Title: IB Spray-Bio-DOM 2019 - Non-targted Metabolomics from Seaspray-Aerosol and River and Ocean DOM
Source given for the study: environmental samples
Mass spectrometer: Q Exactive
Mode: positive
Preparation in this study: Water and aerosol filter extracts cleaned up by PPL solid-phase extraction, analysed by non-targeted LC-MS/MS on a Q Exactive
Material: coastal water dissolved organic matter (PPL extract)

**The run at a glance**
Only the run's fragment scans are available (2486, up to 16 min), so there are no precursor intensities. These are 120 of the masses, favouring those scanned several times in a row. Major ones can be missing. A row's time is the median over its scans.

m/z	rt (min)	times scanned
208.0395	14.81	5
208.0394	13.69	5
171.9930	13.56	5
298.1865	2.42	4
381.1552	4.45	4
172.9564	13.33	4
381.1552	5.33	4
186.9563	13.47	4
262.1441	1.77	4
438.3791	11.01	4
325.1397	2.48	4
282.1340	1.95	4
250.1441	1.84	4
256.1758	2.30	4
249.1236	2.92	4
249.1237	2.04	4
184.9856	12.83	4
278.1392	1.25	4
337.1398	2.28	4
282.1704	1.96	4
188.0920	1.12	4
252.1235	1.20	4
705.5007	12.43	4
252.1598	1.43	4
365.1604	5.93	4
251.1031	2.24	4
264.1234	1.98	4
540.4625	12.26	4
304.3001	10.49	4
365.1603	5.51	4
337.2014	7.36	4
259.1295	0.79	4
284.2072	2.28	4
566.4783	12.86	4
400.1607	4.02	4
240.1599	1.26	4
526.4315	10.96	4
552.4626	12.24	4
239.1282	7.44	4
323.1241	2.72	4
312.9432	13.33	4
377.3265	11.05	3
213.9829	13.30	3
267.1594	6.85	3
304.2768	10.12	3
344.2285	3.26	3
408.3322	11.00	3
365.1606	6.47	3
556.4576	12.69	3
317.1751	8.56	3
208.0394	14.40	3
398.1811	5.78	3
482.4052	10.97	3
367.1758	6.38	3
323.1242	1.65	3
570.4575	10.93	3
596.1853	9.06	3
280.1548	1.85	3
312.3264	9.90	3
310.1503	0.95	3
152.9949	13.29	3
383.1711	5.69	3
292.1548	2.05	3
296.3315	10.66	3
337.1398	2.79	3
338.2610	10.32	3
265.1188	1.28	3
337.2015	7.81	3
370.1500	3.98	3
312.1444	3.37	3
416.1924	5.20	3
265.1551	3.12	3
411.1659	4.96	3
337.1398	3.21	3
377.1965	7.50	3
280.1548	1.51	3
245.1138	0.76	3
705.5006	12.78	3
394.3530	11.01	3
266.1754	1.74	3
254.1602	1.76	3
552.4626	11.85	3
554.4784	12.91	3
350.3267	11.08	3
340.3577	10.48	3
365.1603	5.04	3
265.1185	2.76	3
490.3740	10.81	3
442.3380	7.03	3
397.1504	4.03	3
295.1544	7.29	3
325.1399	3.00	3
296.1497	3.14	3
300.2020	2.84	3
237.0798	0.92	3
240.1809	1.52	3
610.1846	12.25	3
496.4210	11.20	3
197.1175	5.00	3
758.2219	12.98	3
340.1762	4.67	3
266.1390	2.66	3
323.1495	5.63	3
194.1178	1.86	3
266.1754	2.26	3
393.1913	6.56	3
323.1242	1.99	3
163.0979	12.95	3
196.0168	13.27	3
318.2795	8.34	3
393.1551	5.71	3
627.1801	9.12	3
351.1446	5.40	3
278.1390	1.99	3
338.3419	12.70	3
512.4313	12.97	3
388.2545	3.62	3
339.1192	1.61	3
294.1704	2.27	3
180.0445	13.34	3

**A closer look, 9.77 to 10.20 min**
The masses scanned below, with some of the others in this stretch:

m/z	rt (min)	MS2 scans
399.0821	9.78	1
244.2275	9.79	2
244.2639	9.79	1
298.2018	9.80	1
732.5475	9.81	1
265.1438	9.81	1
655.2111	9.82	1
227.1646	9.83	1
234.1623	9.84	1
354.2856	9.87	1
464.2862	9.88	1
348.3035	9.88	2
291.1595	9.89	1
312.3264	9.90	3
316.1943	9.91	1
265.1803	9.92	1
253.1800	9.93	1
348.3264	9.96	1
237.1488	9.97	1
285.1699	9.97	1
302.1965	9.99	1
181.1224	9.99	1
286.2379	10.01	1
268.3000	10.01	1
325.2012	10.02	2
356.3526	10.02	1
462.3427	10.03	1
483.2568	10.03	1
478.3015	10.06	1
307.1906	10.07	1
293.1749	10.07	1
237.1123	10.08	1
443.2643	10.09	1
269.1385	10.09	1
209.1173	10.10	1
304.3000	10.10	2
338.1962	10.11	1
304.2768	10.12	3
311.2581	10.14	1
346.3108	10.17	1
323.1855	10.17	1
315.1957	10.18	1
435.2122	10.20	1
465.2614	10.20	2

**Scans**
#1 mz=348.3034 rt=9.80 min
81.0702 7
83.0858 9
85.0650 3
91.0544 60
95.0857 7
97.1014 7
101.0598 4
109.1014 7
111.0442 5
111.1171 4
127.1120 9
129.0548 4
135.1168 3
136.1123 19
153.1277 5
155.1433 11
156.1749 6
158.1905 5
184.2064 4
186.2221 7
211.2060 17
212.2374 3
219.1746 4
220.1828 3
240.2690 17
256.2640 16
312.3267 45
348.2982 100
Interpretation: Losses from the precursor: HCl to 312.3267. Low-mass fragments fit 158.1905 C10H24N+, 156.1749 C10H22N+, 136.1123 C9H14N+, 135.1168 C10H15+, 129.0548 C6H9O3+, 127.1120 C8H15O+, 111.1171 C8H15+, 111.0442 C6H7O2+, 109.1014 C8H13+, 101.0598 C5H9O2+, 97.1014 C7H13+, 95.0857 C7H11+, 91.0544 C7H7+, 83.0858 C6H11+, 81.0702 C6H9+. Commonly read as 91.0544 (benzyl or tropylium), though other structures fit. No formula scored well. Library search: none.

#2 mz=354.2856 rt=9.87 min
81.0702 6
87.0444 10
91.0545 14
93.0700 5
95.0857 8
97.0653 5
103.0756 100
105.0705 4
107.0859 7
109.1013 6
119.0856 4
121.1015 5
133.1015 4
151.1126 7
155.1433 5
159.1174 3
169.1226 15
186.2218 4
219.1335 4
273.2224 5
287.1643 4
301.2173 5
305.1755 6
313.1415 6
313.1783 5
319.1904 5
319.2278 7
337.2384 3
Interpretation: Ion C17H40NO6+, likely [M+NH4]+ of C17H36O6; structure open. A better scan would help confirm this. Estimated probability 0.83.
Candidates for C17H36O6 [M+NH4]+, with the chance of each: 39% CCCCOCCOCCOCOCCOCCOCCCC | 10% CC(C)COCCOCCOCOCCOCCOCC(C)C | 51% not listed
Peaks: m/z 81.0702 C6H9+ | m/z 87.0444 C4H7O2+ | m/z 91.0545 C7H7+ | m/z 93.0700 C7H9+ | m/z 95.0857 C7H11+ | m/z 97.0653 C6H9O+ | m/z 103.0756 C5H11O2+ | m/z 105.0705 C8H9+ | m/z 107.0859 C8H11+ | m/z 109.1013 C8H13+ | m/z 119.0856 C9H11+ | m/z 121.1015 C9H13+ | m/z 133.1015 C10H13+ | m/z 151.1126 C10H15O+ | m/z 155.1433 C10H19O+ | m/z 169.1226 C10H17O2+

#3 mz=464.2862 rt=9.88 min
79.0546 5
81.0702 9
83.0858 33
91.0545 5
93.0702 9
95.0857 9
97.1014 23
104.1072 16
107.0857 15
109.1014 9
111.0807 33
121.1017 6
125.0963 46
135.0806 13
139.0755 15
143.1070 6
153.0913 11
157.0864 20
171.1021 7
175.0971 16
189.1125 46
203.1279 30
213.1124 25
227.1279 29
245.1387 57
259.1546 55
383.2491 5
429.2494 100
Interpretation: Best ion formula, uncertain: C22H42NO9+.
Peaks: m/z 79.0546 C6H7+ | m/z 81.0702 C6H9+ | m/z 83.0858 C6H11+ | m/z 91.0545 C7H7+ | m/z 93.0702 C7H9+ | m/z 95.0857 C7H11+ | m/z 97.1014 C7H13+ | m/z 107.0857 C8H11+ | m/z 109.1014 C8H13+ | m/z 111.0807 C7H11O+ | m/z 121.1017 C9H13+ | m/z 125.0963 C8H13O+ | m/z 135.0806 C9H11O+ | m/z 139.0755 C8H11O2+ | m/z 143.1070 C8H15O2+ | m/z 153.0913 C9H13O2+ | m/z 157.0864 C8H13O3+ | m/z 171.1021 C9H15O3+ | m/z 175.0971 C8H15O4+ | m/z 189.1125 C9H17O4+ | m/z 203.1279 C10H19O4+ | m/z 213.1124 C11H17O4+ | m/z 227.1279 C12H19O4+ | m/z 245.1387 C12H21O5+ | m/z 259.1546 C13H23O5+ | m/z 429.2494 C22H37O8+ (loss of H2O + NH3)

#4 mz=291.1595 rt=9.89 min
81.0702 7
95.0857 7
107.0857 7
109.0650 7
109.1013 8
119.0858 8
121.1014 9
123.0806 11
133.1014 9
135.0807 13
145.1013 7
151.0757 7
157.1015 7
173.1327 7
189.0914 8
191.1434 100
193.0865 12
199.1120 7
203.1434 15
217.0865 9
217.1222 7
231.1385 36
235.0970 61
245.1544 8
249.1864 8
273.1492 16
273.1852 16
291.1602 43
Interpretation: The ion is C17H23O4+. Estimated probability 0.99.
Peaks: m/z 81.0702 C6H9+ | m/z 95.0857 C7H11+ (loss of C10H12O4) | m/z 107.0857 C8H11+ (loss of C9H12O4) | m/z 109.0650 C7H9O+ (loss of C10H14O3) | m/z 109.1013 C8H13+ (loss of C9H10O4) | m/z 119.0858 C9H11+ (loss of C8H12O4) | m/z 121.1014 C9H13+ (loss of C8H10O4) | m/z 123.0806 C8H11O+ (loss of C9H12O3) | m/z 133.1014 C10H13+ (loss of C7H10O4) | m/z 135.0807 C9H11O+ (loss of C8H12O3) | m/z 145.1013 C11H13+ (loss of C6H10O4) | m/z 151.0757 C9H11O2+ (loss of C8H12O2) | m/z 157.1015 C12H13+ (loss of C5H10O4) | m/z 173.1327 C13H17+ (loss of C4H6O4) | m/z 189.0914 C12H13O2+ (loss of C5H10O2) | m/z 191.1434 C13H19O+ (loss of C4H4O3) | m/z 193.0865 C11H13O3+ (loss of C6H10O) | m/z 199.1120 C14H15O+ (loss of C3H8O3) | m/z 203.1434 C14H19O+ (loss of C3H4O3) | m/z 217.0865 C13H13O3+ (loss of C4H10O) | m/z 217.1222 C14H17O2+ (loss of C3H6O2) | m/z 231.1385 C15H19O2+ (loss of C2H4O2) | m/z 235.0970 C13H15O4+ (loss of C4H8) | m/z 245.1544 C16H21O2+ (loss of CH2O2) | m/z 273.1492 C17H21O3+ (loss of H2O) | m/z 291.1602 C17H23O4+ precursor

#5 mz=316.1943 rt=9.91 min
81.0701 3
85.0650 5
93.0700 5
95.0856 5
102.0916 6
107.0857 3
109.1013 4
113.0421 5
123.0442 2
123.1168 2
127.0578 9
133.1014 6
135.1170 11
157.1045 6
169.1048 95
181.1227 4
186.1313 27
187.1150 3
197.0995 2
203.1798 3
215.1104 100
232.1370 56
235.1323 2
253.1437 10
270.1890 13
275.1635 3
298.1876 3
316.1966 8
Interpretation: Ion C16H30NO3S+, likely [M+H]+ of C16H29NO3S; structure open. Estimated probability 0.94.
Peaks: m/z 85.0650 C5H9O+ | m/z 93.0700 C7H9+ | m/z 95.0856 C7H11+ | m/z 102.0916 C5H12NO+ | m/z 109.1013 C8H13+ | m/z 113.0421 C6H9S+ | m/z 127.0578 C7H11S+ (loss of C9H19NO3) | m/z 133.1014 C10H13+ | m/z 135.1170 C10H15+ (loss of C6H15NO3S) | m/z 157.1045 C9H17S+ (loss of C7H13NO3) | m/z 169.1048 C10H17S+ (loss of C6H13NO3) | m/z 186.1313 C10H20NS+ (loss of C6H10O3) | m/z 215.1104 C11H19O2S+ (loss of C5H11NO) | m/z 232.1370 C11H22NO2S+ (loss of C5H8O) | m/z 270.1890 C15H28NOS+ (loss of CH2O2) | m/z 316.1966 C16H30NO3S+ precursor

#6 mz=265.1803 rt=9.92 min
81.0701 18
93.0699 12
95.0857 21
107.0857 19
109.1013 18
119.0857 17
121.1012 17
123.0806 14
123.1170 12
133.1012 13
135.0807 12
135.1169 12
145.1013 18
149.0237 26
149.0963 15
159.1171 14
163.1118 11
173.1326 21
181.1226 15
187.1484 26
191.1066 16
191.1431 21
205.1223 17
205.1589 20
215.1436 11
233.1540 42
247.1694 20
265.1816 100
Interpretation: Ion C16H25O3+, likely [M+H]+ of C16H24O3; structure open. Estimated probability 0.86.
Peaks: m/z 81.0701 C6H9+ (loss of C10H16O3) | m/z 93.0699 C7H9+ (loss of C9H16O3) | m/z 95.0857 C7H11+ (loss of C9H14O3) | m/z 107.0857 C8H11+ (loss of C8H14O3) | m/z 109.1013 C8H13+ (loss of C8H12O3) | m/z 119.0857 C9H11+ (loss of C7H14O3) | m/z 121.1012 C9H13+ (loss of C7H12O3) | m/z 123.0806 C8H11O+ (loss of C8H14O2) | m/z 123.1170 C9H15+ (loss of C7H10O3) | m/z 133.1012 C10H13+ (loss of C6H12O3) | m/z 135.0807 C9H11O+ (loss of C7H14O2) | m/z 135.1169 C10H15+ (loss of C6H10O3) | m/z 145.1013 C11H13+ (loss of C5H12O3) | m/z 149.0963 C10H13O+ (loss of C6H12O2) | m/z 159.1171 C12H15+ (loss of C4H10O3) | m/z 163.1118 C11H15O+ (loss of C5H10O2) | m/z 173.1326 C13H17+ (loss of C3H8O3) | m/z 181.1226 C11H17O2+ (loss of C5H8O) | m/z 187.1484 C14H19+ (loss of C2H6O3) | m/z 191.1066 C12H15O2+ (loss of C4H10O) | m/z 191.1431 C13H19O+ (loss of C3H6O2) | m/z 205.1223 C13H17O2+ (loss of C3H8O) | m/z 205.1589 C14H21O+ (loss of C2H4O2) | m/z 215.1436 C15H19O+ | m/z 233.1540 C15H21O2+ (loss of CH4O) | m/z 247.1694 C16H23O2+ (loss of H2O) | m/z 265.1816 C16H25O3+ precursor

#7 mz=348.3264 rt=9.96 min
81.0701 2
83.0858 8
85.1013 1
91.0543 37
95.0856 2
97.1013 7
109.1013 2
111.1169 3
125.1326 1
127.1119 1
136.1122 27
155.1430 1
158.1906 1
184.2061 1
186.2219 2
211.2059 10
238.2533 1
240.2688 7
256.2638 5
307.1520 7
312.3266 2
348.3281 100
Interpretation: The ion is C23H42NO+. Estimated probability 1.00. Class: Benzene and substituted derivatives.
Candidates for C23H42NO [M]+, with the chance of each: 5% CCCCCCCCCCCCCC(O)[N+](C)(C)Cc1ccccc1 (in silico) | 3% benzyl-(1-hydroxytetradecan-2-yl)-dimethylazanium, CCCCCCCCCCCCC(CO)[N+](C)(C)Cc1ccccc1 | 3% CCCCCCCCCCC(O)CCC[N+](C)(C)Cc1ccccc1 (in silico) | 3% CCCCCCCCCCCCC(O)C[N+](C)(C)Cc1ccccc1 (in silico) | 86% not listed
Peaks: m/z 81.0701 C6H9+ | m/z 83.0858 C6H11+ | m/z 91.0543 C7H7+ | m/z 95.0856 C7H11+ | m/z 97.1013 C7H13+ | m/z 109.1013 C8H13+ | m/z 111.1169 C8H15+ | m/z 136.1122 C9H14N+ | m/z 186.2219 C12H28N+ (loss of C11H14O) | m/z 211.2059 C14H27O+ (loss of C9H15N) | m/z 240.2688 C16H34N+ (loss of C7H8O) | m/z 256.2638 C16H34NO+ (loss of C7H8) | m/z 348.3281 C23H42NO+ precursor

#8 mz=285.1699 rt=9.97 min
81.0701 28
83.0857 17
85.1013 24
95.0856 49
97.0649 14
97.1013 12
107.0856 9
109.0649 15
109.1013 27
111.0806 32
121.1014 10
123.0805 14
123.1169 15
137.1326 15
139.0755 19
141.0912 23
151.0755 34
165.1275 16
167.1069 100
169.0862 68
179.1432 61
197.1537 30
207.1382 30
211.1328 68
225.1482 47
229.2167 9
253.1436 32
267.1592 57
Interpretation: The ion is C15H25O5+. Estimated probability 0.99.
Peaks: m/z 81.0701 C6H9+ | m/z 83.0857 C6H11+ | m/z 85.1013 C6H13+ | m/z 95.0856 C7H11+ (loss of C8H14O5) | m/z 97.0649 C6H9O+ (loss of C9H16O4) | m/z 97.1013 C7H13+ (loss of C8H12O5) | m/z 107.0856 C8H11+ (loss of C7H14O5) | m/z 109.0649 C7H9O+ (loss of C8H16O4) | m/z 109.1013 C8H13+ (loss of C7H12O5) | m/z 111.0806 C7H11O+ (loss of C8H14O4) | m/z 121.1014 C9H13+ (loss of C6H12O5) | m/z 123.0805 C8H11O+ (loss of C7H14O4) | m/z 123.1169 C9H15+ (loss of C6H10O5) | m/z 137.1326 C10H17+ (loss of C5H8O5) | m/z 139.0755 C8H11O2+ (loss of C7H14O3) | m/z 141.0912 C8H13O2+ (loss of C7H12O3) | m/z 151.0755 C9H11O2+ (loss of C6H14O3) | m/z 165.1275 C11H17O+ (loss of C4H8O4) | m/z 167.1069 C10H15O2+ (loss of C5H10O3) | m/z 169.0862 C9H13O3+ (loss of C6H12O2) | m/z 179.1432 C12H19O+ (loss of C3H6O4) | m/z 197.1537 C12H21O2+ (loss of C3H4O3) | m/z 207.1382 C13H19O2+ (loss of C2H6O3) | m/z 211.1328 C12H19O3+ (loss of C3H6O2) | m/z 225.1482 C13H21O3+ (loss of C2H4O2) | m/z 253.1436 C14H21O4+ (loss of CH4O) | m/z 267.1592 C15H23O4+ (loss of H2O)

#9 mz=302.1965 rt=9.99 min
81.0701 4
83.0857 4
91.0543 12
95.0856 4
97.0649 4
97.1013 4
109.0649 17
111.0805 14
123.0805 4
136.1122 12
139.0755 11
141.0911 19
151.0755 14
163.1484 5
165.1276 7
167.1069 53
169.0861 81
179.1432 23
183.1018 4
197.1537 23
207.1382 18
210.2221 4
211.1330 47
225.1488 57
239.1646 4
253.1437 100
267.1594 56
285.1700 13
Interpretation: The ion is C15H28NO5+. Estimated probability 1.00.
Peaks: m/z 81.0701 C6H9+ | m/z 83.0857 C6H11+ | m/z 91.0543 C7H7+ | m/z 95.0856 C7H11+ | m/z 97.0649 C6H9O+ | m/z 109.0649 C7H9O+ (loss of C8H19NO4) | m/z 111.0805 C7H11O+ (loss of C8H17NO4) | m/z 123.0805 C8H11O+ (loss of C7H17NO4) | m/z 139.0755 C8H11O2+ (loss of C7H17NO3) | m/z 141.0911 C8H13O2+ (loss of C7H15NO3) | m/z 151.0755 C9H11O2+ | m/z 163.1484 C12H19+ (loss of C3H9NO5) | m/z 165.1276 C11H17O+ (loss of C4H11NO4) | m/z 167.1069 C10H15O2+ (loss of C5H13NO3) | m/z 169.0861 C9H13O3+ (loss of C6H15NO2) | m/z 179.1432 C12H19O+ (loss of C3H9NO4) | m/z 197.1537 C12H21O2+ (loss of C3H7NO3) | m/z 207.1382 C13H19O2+ | m/z 211.1330 C12H19O3+ (loss of C3H9NO2) | m/z 225.1488 C13H21O3+ (loss of C2H7NO2) | m/z 239.1646 C14H23O3+ (loss of CH5NO2) | m/z 253.1437 C14H21O4+ | m/z 267.1594 C15H23O4+ (loss of H2O + NH3) | m/z 285.1700 C15H25O5+ (loss of NH3)

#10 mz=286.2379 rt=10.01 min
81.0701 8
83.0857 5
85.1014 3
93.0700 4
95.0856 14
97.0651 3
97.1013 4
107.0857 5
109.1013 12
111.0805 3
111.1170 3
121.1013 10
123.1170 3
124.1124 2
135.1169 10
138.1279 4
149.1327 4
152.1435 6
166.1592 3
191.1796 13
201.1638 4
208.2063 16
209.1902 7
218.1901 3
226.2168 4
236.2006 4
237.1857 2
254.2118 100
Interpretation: Ion C16H32NO3+, likely [M+H]+ of C16H31NO3; structure open. Estimated probability 0.99.
Peaks: m/z 81.0701 C6H9+ | m/z 83.0857 C6H11+ | m/z 93.0700 C7H9+ | m/z 95.0856 C7H11+ (loss of C9H21NO3) | m/z 97.1013 C7H13+ (loss of C9H19NO3) | m/z 107.0857 C8H11+ | m/z 109.1013 C8H13+ (loss of C8H19NO3) | m/z 121.1013 C9H13+ | m/z 135.1169 C10H15+ | m/z 149.1327 C11H17+ | m/z 152.1435 C10H18N+ (loss of C6H14O3) | m/z 191.1796 C14H23+ | m/z 208.2063 C14H26N+ (loss of C2H6O3) | m/z 209.1902 C14H25O+ (loss of C2H7NO2) | m/z 254.2118 C15H28NO2+ (loss of CH4O)

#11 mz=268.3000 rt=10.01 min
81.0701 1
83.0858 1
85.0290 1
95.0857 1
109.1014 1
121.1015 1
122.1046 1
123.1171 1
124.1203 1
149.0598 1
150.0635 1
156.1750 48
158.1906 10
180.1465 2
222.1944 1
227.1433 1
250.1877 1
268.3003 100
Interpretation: The ion is C18H38N+. Estimated probability 1.00.
Candidates for C18H38N [M]+, with the chance of each: 28% dimethyl-[(E)-oct-1-enyl]-octylazanium, CCCCCCC=C[N+](C)(C)CCCCCCCC | 72% not listed
Peaks: m/z 156.1750 C10H22N+ (loss of C8H16) | m/z 158.1906 C10H24N+ (loss of C8H14) | m/z 268.3003 C18H38N+ precursor

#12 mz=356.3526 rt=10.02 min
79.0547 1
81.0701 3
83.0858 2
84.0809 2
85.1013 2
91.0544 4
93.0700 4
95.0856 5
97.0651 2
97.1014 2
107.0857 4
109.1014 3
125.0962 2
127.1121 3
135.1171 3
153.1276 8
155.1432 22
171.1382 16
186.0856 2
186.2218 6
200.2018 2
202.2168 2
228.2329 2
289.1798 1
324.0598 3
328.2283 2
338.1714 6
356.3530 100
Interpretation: The ion is C22H46NO2+. Estimated probability 0.99.
Peaks: m/z 79.0547 C6H7+ | m/z 81.0701 C6H9+ | m/z 83.0858 C6H11+ | m/z 84.0809 C5H10N+ | m/z 85.1013 C6H13+ | m/z 91.0544 C7H7+ | m/z 93.0700 C7H9+ | m/z 95.0856 C7H11+ | m/z 97.0651 C6H9O+ | m/z 97.1014 C7H13+ | m/z 107.0857 C8H11+ | m/z 109.1014 C8H13+ | m/z 125.0962 C8H13O+ | m/z 127.1121 C8H15O+ | m/z 135.1171 C10H15+ | m/z 153.1276 C10H17O+ | m/z 155.1432 C10H19O+ | m/z 171.1382 C10H19O2+ (loss of C12H27N) | m/z 186.2218 C12H28N+ (loss of C10H18O2) | m/z 200.2018 C12H26NO+ (loss of C10H20O) | m/z 202.2168 C12H28NO+ (loss of C10H18O) | m/z 228.2329 C14H30NO+ (loss of C8H16O) | m/z 356.3530 C22H46NO2+ precursor

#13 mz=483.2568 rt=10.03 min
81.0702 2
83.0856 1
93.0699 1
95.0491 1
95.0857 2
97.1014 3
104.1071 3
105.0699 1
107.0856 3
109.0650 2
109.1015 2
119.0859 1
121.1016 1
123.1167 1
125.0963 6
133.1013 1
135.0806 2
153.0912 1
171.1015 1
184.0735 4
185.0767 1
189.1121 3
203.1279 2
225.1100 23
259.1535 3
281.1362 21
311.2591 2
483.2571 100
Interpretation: Ion C23H40NaO9+, likely [M+Na]+ of C23H40O9; structure open. Estimated probability 0.98.
Peaks: m/z 81.0702 C6H9+ | m/z 83.0856 C6H11+ | m/z 93.0699 C7H9+ | m/z 95.0491 C6H7O+ | m/z 95.0857 C7H11+ | m/z 97.1014 C7H13+ | m/z 105.0699 C8H9+ | m/z 107.0856 C8H11+ | m/z 109.0650 C7H9O+ | m/z 109.1015 C8H13+ | m/z 119.0859 C9H11+ | m/z 121.1016 C9H13+ | m/z 123.1167 C9H15+ | m/z 125.0963 C8H13O+ | m/z 133.1013 C10H13+ | m/z 135.0806 C9H11O+ | m/z 153.0912 C9H13O2+ | m/z 171.1015 C9H15O3+ | m/z 189.1121 C9H17O4+ | m/z 203.1279 C10H19O4+ | m/z 225.1100 C10H18NaO4+ | m/z 259.1535 C13H23O5+ | m/z 281.1362 C13H22NaO5+ | m/z 311.2591 C19H35O3+ (loss of C4H5NaO6) | m/z 483.2571 C23H40NaO9+ precursor

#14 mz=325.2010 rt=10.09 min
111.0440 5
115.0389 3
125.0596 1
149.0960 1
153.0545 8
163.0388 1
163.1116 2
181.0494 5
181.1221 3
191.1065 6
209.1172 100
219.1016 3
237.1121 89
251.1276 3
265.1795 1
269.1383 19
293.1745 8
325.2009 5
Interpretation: Ion C18H29O5+, likely [M+H]+ of C18H28O5; structure open. Estimated probability 0.84.
Peaks: m/z 111.0440 C6H7O2+ | m/z 153.0545 C8H9O3+ (loss of C10H20O2) | m/z 181.0494 C9H9O4+ (loss of C9H20O) | m/z 191.1065 C12H15O2+ (loss of C6H14O3) | m/z 209.1172 C12H17O3+ (loss of C6H12O2) | m/z 237.1121 C13H17O4+ (loss of C5H12O) | m/z 269.1383 C14H21O5+ (loss of C4H8) | m/z 293.1745 C17H25O4+ (loss of CH4O) | m/z 325.2009 C18H29O5+ precursor

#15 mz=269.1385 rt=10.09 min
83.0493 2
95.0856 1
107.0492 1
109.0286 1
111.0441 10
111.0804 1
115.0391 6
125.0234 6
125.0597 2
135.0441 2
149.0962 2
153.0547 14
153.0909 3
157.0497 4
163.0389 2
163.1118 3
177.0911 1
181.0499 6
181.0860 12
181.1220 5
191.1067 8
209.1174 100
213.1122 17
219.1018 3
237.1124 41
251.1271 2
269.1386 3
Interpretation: The ion is C14H21O5+. Estimated probability 1.00.
Peaks: m/z 111.0441 C6H7O2+ (loss of C8H14O3) | m/z 115.0391 C5H7O3+ (loss of C9H14O2) | m/z 125.0234 C6H5O3+ (loss of C8H16O2) | m/z 153.0547 C8H9O3+ (loss of C6H12O2) | m/z 181.0499 C9H9O4+ (loss of C5H12O) | m/z 181.0860 C10H13O3+ (loss of C4H8O2) | m/z 181.1220 C11H17O2+ (loss of C3H4O3) | m/z 191.1067 C12H15O2+ (loss of C2H6O3) | m/z 209.1174 C12H17O3+ (loss of C2H4O2) | m/z 213.1122 C11H17O4+ (loss of C3H4O) | m/z 237.1124 C13H17O4+ (loss of CH4O) | m/z 269.1386 C14H21O5+ precursor

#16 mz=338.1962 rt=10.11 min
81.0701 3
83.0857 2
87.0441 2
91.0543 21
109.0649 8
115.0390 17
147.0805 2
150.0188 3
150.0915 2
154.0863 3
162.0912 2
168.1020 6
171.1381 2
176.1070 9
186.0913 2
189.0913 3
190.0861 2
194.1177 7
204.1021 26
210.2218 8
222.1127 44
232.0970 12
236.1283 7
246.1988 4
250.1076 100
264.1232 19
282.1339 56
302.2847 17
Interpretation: Ion C18H28NO5+, likely [M+H]+ of C18H27NO5; structure open. Estimated probability 0.88.
Peaks: m/z 91.0543 C7H7+ | m/z 109.0649 C7H9O+ | m/z 115.0390 C5H7O3+ | m/z 168.1020 C9H14NO2+ (loss of C9H14O3) | m/z 176.1070 C11H14NO+ (loss of C7H14O4) | m/z 194.1177 C11H16NO2+ (loss of C7H12O3) | m/z 204.1021 C12H14NO2+ (loss of C6H14O3) | m/z 222.1127 C12H16NO3+ (loss of C6H12O2) | m/z 236.1283 C13H18NO3+ (loss of C5H10O2) | m/z 250.1076 C13H16NO4+ (loss of C5H12O) | m/z 264.1232 C14H18NO4+ (loss of C4H10O) | m/z 282.1339 C14H20NO5+ (loss of C4H8)

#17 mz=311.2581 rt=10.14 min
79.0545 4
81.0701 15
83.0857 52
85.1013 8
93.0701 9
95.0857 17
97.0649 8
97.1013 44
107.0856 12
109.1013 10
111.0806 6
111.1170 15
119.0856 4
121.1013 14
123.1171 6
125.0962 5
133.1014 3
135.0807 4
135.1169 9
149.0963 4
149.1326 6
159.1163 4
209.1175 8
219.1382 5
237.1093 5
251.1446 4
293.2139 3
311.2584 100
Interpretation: The ion is C19H35O3+. Estimated probability 1.00. Class: Glycerolipids.
Peaks: m/z 79.0545 C6H7+ | m/z 81.0701 C6H9+ | m/z 83.0857 C6H11+ | m/z 85.1013 C6H13+ | m/z 93.0701 C7H9+ | m/z 95.0857 C7H11+ | m/z 97.0649 C6H9O+ | m/z 97.1013 C7H13+ | m/z 107.0856 C8H11+ | m/z 109.1013 C8H13+ | m/z 111.0806 C7H11O+ | m/z 111.1170 C8H15+ | m/z 119.0856 C9H11+ | m/z 121.1013 C9H13+ (loss of C10H22O3) | m/z 123.1171 C9H15+ (loss of C10H20O3) | m/z 125.0962 C8H13O+ (loss of C11H22O2) | m/z 133.1014 C10H13+ | m/z 135.0807 C9H11O+ | m/z 135.1169 C10H15+ (loss of C9H20O3) | m/z 149.0963 C10H13O+ | m/z 149.1326 C11H17+ (loss of C8H18O3) | m/z 159.1163 C12H15+ | m/z 311.2584 C19H35O3+ precursor

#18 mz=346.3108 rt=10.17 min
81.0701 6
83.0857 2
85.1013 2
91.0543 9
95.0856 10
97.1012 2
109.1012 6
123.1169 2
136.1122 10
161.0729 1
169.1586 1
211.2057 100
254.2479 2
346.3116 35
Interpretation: Ion C23H40NO+, likely [M]+ of C23H40NO; structure open. Estimated probability 0.98. Class: Benzene and substituted derivatives.
Candidates for C23H40NO [M]+, with the chance of each: 17% CCCCCCCCCCC(=O)CCC[N+](C)(C)Cc1ccccc1 (in silico) | 83% not listed
Peaks: m/z 81.0701 C6H9+ | m/z 91.0543 C7H7+ | m/z 95.0856 C7H11+ | m/z 109.1012 C8H13+ | m/z 136.1122 C9H14N+ | m/z 211.2057 C14H27O+ (loss of C9H13N) | m/z 346.3116 C23H40NO+ precursor

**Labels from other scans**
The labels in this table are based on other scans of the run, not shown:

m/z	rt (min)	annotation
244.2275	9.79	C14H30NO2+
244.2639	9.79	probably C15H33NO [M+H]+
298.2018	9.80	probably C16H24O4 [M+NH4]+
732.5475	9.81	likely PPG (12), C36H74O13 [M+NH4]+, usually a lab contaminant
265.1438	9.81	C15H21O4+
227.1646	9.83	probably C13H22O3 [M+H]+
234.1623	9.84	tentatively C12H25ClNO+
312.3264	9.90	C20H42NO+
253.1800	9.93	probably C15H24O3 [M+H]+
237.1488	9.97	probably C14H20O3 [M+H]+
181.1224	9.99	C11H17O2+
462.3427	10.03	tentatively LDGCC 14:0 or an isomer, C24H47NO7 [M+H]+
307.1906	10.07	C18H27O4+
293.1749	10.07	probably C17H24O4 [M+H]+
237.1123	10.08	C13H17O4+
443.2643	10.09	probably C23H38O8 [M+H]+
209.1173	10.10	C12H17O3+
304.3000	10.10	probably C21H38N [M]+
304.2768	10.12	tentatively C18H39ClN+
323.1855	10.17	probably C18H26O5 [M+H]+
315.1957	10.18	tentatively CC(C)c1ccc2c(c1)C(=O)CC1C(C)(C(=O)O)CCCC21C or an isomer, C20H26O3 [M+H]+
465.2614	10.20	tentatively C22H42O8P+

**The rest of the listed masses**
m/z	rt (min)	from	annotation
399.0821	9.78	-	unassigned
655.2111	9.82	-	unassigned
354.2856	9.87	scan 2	probably C17H36O6 [M+NH4]+
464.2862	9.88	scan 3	tentatively C22H42NO9+
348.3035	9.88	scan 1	unassigned
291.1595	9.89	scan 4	C17H23O4+
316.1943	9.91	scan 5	probably C16H29NO3S [M+H]+
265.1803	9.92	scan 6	probably C16H24O3 [M+H]+
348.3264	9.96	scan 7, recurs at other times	C23H42NO+ (perhaps background, or a peak's tail)
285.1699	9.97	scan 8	C15H25O5+
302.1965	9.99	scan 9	C15H28NO5+
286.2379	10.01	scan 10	probably C16H31NO3 [M+H]+
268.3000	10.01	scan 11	C18H38N+
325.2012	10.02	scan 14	probably C18H28O5 [M+H]+
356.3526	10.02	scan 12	C22H46NO2+
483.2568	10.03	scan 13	probably C23H40O9 [M+Na]+
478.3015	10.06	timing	probably [M+NH4]+ of the molecule that gives 483.2568 (C23H40O9)
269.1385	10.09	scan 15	C14H21O5+
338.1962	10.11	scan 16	probably C18H27NO5 [M+H]+
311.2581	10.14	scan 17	C19H35O3+
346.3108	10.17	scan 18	probably C23H40NO [M]+
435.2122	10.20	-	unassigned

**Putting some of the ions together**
- At 10.03 min, 2 masses probably come from one molecule, C23H40O9: 483.2568 [M+Na]+ and 478.3015 [M+NH4]+.